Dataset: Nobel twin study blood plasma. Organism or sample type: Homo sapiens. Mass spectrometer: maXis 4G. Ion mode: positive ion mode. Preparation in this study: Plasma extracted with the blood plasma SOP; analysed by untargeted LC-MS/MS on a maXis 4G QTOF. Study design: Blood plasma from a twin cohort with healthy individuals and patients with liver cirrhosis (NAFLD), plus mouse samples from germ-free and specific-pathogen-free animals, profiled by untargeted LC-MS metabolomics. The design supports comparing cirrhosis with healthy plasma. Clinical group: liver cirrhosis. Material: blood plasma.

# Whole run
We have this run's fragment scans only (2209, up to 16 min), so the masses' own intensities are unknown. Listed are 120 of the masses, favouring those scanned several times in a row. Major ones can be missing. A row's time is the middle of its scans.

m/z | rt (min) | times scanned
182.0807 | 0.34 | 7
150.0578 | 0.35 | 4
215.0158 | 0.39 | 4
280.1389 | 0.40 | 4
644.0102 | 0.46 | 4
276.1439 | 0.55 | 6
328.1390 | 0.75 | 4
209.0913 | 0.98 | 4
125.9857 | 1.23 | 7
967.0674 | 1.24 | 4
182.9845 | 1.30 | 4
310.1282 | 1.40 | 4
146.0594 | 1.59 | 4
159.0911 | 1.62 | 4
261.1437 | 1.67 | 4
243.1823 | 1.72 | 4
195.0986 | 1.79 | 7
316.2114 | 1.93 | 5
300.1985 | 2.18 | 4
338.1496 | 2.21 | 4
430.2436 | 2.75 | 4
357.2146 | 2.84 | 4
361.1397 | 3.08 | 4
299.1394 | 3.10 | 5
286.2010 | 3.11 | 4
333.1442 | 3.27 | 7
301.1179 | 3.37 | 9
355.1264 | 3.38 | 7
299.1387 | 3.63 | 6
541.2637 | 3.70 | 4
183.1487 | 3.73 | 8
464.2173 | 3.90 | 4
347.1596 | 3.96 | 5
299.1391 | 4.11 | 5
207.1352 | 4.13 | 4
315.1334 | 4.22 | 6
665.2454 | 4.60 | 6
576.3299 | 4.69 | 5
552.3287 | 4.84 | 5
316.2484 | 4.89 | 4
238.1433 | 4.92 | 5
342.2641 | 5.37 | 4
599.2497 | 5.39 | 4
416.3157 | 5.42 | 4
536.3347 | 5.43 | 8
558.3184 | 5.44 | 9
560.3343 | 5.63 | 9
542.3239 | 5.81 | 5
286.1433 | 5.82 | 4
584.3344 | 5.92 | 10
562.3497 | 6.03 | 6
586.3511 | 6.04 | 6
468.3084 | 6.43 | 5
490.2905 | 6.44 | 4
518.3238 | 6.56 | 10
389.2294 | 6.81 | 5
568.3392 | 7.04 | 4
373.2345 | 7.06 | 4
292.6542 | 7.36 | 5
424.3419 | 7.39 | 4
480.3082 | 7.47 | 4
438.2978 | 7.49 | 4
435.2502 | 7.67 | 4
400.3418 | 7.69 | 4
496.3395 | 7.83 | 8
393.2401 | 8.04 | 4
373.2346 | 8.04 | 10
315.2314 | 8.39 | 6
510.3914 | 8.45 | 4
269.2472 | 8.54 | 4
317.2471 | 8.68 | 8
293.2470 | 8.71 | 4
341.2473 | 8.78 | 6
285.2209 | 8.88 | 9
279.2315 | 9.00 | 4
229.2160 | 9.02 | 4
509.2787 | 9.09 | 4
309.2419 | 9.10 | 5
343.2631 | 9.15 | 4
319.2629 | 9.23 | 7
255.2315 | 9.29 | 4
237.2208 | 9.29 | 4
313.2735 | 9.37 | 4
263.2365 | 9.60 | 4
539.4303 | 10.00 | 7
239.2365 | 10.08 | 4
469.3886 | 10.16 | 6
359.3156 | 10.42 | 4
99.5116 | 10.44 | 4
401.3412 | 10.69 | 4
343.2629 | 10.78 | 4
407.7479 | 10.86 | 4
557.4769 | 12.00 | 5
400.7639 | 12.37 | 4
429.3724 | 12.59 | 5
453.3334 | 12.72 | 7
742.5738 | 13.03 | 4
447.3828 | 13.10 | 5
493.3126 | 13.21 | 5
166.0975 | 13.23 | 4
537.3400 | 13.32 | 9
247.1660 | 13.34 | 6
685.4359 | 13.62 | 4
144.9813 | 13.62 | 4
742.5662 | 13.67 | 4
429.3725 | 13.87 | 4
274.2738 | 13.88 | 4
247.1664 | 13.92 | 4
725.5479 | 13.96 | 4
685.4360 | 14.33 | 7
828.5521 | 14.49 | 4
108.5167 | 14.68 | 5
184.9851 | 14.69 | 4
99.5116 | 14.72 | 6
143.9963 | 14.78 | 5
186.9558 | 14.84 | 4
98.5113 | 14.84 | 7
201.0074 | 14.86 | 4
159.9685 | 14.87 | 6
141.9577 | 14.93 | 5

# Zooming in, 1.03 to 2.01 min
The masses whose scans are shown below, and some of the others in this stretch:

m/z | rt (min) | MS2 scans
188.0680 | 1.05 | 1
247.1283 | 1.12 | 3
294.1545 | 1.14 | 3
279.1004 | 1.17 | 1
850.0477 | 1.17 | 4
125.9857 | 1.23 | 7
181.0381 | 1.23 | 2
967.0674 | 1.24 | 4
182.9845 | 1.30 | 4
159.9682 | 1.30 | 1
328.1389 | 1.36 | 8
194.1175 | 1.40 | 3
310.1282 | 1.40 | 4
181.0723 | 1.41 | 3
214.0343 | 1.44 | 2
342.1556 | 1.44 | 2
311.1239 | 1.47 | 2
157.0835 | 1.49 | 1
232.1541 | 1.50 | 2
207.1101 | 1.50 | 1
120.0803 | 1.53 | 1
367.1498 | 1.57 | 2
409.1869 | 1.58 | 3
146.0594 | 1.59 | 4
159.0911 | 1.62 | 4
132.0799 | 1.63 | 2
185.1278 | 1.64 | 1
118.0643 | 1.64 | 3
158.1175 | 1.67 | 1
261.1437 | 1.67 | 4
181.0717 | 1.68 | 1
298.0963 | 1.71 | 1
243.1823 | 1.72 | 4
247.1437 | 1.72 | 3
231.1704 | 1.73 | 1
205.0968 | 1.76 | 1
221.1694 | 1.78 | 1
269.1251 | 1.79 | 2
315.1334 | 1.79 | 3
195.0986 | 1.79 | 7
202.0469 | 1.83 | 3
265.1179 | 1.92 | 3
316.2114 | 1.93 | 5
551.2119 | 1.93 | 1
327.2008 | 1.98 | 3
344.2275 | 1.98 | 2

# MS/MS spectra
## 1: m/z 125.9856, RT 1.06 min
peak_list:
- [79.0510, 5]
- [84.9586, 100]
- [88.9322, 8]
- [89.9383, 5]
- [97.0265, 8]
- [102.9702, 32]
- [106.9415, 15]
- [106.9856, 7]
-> Reads as inorganic or metal-containing ion.

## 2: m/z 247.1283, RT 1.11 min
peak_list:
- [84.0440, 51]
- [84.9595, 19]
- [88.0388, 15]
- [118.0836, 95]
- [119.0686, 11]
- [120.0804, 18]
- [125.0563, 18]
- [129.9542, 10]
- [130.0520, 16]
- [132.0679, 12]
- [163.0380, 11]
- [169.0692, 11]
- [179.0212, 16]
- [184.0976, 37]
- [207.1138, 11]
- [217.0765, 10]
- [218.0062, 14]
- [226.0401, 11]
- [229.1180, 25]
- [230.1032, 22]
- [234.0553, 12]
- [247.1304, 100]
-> Precursor loses H2O to 229.1180. By mass alone: 88.0388 C3H6NO2+, 84.0440 C4H6NO+.

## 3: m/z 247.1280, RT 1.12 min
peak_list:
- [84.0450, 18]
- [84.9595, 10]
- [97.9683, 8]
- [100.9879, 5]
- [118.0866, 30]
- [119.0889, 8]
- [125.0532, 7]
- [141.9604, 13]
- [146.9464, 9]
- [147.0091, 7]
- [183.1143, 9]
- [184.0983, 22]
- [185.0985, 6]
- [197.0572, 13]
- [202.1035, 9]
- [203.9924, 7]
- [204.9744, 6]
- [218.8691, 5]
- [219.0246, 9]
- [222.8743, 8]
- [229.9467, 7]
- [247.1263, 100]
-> Ion formula C10H19N2O5+; adduct and structure open. This scan alone may not settle the call.

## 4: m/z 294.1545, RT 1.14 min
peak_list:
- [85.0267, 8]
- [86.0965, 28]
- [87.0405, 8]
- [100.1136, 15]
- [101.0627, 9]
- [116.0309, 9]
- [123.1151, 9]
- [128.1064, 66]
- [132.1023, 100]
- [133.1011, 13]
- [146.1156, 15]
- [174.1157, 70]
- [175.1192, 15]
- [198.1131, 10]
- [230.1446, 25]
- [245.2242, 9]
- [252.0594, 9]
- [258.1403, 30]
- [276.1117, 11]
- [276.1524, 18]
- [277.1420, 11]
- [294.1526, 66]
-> Precursor loses C6H10O5 to 132.1023. Ion formula C12H24NO7+; adduct and structure open. This scan alone may not settle the call.

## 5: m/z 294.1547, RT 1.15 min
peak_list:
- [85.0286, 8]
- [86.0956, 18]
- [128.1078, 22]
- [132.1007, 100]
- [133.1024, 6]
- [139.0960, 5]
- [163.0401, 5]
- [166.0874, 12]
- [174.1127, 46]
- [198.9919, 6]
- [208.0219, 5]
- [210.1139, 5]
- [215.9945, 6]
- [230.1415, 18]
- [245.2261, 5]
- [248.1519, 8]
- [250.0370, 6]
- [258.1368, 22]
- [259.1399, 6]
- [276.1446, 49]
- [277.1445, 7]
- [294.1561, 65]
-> Precursor loses H2O to 276.1446, C6H10O5 to 132.1007. By mass alone: 86.0956 C5H12N+, 85.0286 C4H5O2+.

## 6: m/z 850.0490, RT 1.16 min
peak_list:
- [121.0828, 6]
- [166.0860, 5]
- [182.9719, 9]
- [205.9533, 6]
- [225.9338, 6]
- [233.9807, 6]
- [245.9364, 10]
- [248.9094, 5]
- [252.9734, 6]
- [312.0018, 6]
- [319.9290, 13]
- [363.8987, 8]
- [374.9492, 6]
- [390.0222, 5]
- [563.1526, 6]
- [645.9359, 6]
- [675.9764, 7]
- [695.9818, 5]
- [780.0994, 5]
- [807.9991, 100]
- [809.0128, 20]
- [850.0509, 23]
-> Precursor loses C3H6 to 807.9991. By mass alone: 166.0860 C9H12NO2+.

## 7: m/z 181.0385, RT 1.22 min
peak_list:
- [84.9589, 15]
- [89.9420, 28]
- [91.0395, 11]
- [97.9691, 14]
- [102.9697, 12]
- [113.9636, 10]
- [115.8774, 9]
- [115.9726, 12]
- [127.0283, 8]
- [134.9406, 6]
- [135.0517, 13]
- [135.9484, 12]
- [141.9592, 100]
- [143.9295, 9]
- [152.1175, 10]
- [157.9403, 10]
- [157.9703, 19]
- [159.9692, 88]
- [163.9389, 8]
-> Reads as inorganic or metal-containing ion.

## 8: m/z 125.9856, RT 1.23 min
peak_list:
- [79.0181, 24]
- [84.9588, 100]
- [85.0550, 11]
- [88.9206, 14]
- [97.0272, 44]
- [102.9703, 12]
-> Reads as inorganic or metal-containing ion. This scan alone may not settle the call.

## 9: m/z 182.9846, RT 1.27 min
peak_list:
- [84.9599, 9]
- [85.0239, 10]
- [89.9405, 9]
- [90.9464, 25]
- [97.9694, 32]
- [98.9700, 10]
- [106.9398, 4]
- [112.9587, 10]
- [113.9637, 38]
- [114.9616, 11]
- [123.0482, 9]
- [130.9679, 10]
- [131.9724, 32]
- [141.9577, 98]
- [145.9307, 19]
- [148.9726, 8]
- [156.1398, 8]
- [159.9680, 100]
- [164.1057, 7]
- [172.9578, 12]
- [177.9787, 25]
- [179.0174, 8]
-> Reads as inorganic or metal-containing ion.

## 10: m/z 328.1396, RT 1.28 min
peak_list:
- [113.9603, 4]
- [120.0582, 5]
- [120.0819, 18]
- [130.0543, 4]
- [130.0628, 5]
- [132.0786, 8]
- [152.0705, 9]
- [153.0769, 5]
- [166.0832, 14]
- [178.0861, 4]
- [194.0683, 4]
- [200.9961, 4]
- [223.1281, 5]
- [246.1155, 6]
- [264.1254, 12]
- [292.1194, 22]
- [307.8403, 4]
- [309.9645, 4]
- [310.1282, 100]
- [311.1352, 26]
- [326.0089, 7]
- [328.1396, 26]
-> Precursor loses H2O to 310.1282. Ion C15H22NO7+, likely [M+H]+ of C15H21NO7; structure open. This scan alone may not settle the call.
Ranked candidates for C15H21NO7 [M+H]+: O=CC(NC(Cc1ccccc1)C(=O)O)C(O)C(O)C(O)CO, p=0.12; not listed, p=0.88

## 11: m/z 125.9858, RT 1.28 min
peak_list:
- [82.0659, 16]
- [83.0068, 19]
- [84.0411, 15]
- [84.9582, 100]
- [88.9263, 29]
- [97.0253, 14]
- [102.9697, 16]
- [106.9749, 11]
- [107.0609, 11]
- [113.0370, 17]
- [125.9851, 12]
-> Reads as inorganic or metal-containing ion. This scan alone may not settle the call.

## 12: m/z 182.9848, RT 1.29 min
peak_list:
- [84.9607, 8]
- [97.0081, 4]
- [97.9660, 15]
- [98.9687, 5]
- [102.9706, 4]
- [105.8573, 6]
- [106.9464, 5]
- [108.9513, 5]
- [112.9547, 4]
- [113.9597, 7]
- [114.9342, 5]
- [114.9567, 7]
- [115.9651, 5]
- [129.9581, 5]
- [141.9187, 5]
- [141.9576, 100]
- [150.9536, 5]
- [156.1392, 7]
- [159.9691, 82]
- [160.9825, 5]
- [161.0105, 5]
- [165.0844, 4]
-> Reads as inorganic or metal-containing ion.

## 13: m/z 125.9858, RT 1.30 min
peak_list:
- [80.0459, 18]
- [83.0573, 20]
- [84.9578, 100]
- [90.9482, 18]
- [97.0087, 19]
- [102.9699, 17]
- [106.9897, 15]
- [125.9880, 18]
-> Likely calcium adduct ion: CaC3H4NO2+.

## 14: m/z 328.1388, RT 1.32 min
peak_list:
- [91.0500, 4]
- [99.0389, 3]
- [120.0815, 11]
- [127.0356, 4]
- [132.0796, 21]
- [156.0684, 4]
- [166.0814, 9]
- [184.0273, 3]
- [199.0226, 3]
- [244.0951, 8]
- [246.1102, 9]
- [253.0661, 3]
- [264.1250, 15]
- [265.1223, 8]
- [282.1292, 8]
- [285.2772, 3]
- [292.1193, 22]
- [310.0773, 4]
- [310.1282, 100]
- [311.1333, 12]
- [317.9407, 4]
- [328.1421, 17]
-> Precursor loses H2O to 310.1282. Peaks explained: 310.1282 C15H20NO6+, 246.1102 C14H16NO3+, 132.0796 C9H10N+. Ion C15H22NO7+, likely [M+H]+ of C15H21NO7; structure open.

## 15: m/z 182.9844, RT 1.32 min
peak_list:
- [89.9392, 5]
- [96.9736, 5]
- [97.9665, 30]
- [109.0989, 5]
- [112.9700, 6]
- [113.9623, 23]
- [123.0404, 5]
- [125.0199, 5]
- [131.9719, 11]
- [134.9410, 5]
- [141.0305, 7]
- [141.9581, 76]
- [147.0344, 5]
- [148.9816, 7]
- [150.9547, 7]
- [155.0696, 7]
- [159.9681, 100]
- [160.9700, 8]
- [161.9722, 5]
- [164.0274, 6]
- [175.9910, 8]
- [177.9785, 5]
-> Reads as inorganic or metal-containing ion.

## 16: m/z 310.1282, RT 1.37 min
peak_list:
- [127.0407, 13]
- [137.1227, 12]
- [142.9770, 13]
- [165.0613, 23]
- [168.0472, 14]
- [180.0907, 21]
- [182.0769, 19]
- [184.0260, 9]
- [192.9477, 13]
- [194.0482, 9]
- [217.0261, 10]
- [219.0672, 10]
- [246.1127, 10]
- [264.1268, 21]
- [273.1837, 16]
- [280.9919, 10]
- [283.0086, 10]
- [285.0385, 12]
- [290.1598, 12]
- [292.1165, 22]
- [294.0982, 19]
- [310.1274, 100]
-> Precursor loses H2O to 292.1165, CH2O2 + H2O to 246.1127. Ion formula C15H20NO6+; adduct and structure open. This scan alone may not settle the call.

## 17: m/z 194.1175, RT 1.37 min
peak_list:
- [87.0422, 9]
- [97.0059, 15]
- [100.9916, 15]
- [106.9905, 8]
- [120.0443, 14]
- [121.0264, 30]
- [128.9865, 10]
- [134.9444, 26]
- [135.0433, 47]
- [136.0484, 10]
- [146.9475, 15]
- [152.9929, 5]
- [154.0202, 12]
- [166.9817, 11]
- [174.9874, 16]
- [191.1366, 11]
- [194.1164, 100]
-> Precursor loses C3H9N to 135.0433. Assigned product ions: 135.0433 C8H7O2+, 120.0443 C7H6NO+. Ion C11H16NO2+, likely [M+H]+ of C11H15NO2; structure open.

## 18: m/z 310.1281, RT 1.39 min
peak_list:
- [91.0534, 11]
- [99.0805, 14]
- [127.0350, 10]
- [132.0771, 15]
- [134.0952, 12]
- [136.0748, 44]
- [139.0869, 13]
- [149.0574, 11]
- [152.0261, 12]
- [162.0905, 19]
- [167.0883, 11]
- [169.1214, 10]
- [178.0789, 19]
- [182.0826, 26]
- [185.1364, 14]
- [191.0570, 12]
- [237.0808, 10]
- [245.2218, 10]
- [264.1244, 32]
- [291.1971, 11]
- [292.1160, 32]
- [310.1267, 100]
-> Precursor loses H2O to 292.1160, C6H8O6 to 134.0952. Peaks explained: 292.1160 C15H18NO5+, 136.0748 C8H10NO+. Ion formula C15H20NO6+; adduct and structure open.

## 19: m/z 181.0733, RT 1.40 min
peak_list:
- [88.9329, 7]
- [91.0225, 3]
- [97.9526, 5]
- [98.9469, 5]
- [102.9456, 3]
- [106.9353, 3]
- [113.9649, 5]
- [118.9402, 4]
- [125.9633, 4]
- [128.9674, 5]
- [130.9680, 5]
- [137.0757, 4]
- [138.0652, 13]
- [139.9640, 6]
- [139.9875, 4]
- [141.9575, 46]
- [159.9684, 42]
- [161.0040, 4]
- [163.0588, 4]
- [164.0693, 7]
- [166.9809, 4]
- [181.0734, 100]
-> Reads as inorganic or metal-containing ion. This scan alone may not settle the call.

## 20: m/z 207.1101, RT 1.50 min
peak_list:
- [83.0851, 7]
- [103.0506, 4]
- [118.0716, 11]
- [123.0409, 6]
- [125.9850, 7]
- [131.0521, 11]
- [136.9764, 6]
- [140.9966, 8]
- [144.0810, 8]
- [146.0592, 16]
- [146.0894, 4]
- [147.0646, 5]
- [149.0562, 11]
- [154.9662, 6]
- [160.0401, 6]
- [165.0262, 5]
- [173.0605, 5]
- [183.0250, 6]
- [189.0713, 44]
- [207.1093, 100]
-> Ion formula C9H16N2NaO2+; adduct and structure open. Another ion of the same compound would help confirm this.

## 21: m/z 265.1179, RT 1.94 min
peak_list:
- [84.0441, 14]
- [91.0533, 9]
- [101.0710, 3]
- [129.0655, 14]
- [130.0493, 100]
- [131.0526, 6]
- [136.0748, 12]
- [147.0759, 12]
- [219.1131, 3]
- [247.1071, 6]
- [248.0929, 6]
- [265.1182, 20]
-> Assigned ions: 130.0493 C5H8NO3+, 129.0655 C5H9N2O2+. C13H16N2O4, seen as [M+H]+. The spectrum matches Phenylacetylglutamine, c1cccc(CC(O)=NC(CCC(=N)O)C(=O)O)c1 (MSI level 2). No standard was run, so an isomer is possible. (Carboxylic acids and derivatives)

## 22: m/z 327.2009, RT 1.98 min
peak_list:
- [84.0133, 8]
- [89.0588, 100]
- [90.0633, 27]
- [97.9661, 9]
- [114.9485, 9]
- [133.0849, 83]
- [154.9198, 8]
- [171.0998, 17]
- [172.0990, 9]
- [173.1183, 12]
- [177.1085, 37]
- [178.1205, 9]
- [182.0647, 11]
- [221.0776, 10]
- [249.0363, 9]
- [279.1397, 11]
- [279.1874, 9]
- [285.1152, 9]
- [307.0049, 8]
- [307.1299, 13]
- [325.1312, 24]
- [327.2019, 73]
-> [M+H]+ of C14H30O8: heptaethylene glycol, OCCOCCOCCOCCOCCOCCOCCO.
Ranked candidates for C14H30O8 [M+H]+: heptaethylene glycol, OCCOCCOCCOCCOCCOCCOCCO, p=1.00; not listed, p=0.00

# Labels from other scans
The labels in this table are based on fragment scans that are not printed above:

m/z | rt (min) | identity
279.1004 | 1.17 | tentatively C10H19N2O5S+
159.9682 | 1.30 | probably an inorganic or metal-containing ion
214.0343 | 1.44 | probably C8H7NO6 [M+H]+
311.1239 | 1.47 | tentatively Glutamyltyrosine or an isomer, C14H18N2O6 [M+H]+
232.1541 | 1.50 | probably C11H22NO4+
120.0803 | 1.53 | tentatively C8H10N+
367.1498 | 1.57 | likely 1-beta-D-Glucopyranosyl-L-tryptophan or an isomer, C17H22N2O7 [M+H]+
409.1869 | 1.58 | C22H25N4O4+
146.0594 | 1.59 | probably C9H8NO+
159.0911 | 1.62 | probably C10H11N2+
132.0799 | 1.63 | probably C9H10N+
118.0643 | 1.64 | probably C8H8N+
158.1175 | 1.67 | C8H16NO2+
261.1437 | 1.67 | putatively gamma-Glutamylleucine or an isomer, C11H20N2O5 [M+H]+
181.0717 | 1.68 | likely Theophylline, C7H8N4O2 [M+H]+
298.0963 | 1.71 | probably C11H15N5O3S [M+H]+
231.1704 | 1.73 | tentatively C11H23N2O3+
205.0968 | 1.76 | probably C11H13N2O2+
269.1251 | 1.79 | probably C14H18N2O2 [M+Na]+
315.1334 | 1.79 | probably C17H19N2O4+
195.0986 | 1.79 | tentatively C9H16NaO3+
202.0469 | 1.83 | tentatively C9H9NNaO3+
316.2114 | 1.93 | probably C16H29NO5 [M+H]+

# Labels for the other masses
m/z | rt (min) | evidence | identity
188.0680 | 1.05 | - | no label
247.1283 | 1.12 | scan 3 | probably C10H19N2O5+
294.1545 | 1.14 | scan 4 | probably C12H24NO7+
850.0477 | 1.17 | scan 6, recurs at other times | no label (perhaps background, or a peak's tail)
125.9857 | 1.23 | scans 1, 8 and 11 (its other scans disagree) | probably an inorganic or metal-containing ion
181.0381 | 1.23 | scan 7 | probably an inorganic or metal-containing ion
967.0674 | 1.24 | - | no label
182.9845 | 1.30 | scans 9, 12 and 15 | probably an inorganic or metal-containing ion
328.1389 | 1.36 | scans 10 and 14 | probably C15H21NO7 [M+H]+
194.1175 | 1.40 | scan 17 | probably C11H15NO2 [M+H]+
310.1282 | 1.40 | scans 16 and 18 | probably C15H20NO6+
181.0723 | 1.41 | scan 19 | probably an inorganic or metal-containing ion
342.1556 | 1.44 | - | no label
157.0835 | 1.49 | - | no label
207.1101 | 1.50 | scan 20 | probably C9H16N2NaO2+
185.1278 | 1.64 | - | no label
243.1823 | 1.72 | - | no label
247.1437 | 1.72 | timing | probably [M+H]+ of the molecule that gives 269.1251 (C14H18N2O2)
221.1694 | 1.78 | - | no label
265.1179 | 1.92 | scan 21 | putatively Phenylacetylglutamine, C13H16N2O4 [M+H]+
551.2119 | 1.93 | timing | probably [2M+Na]+ of the molecule that gives 265.1179 (putatively Phenylacetylglutamine)
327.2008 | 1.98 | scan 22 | heptaethylene glycol, C14H30O8 [M+H]+, usually a lab contaminant
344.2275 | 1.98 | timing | probably [M+NH4]+ of the molecule that gives 327.2008 (heptaethylene glycol), usually a lab contaminant

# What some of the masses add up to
- At 1.79 min, 2 masses probably come from one molecule, C14H18N2O2: 269.1251 [M+Na]+ and 247.1437 [M+H]+.
- At 1.92 min, 2 masses probably come from one molecule, putatively Phenylacetylglutamine (C13H16N2O4): 265.1179 [M+H]+ and 551.2119 [2M+Na]+.
- At 1.98 min, 2 masses probably come from one molecule, heptaethylene glycol (C14H30O8), usually a lab contaminant: 327.2008 [M+H]+ and 344.2275 [M+NH4]+.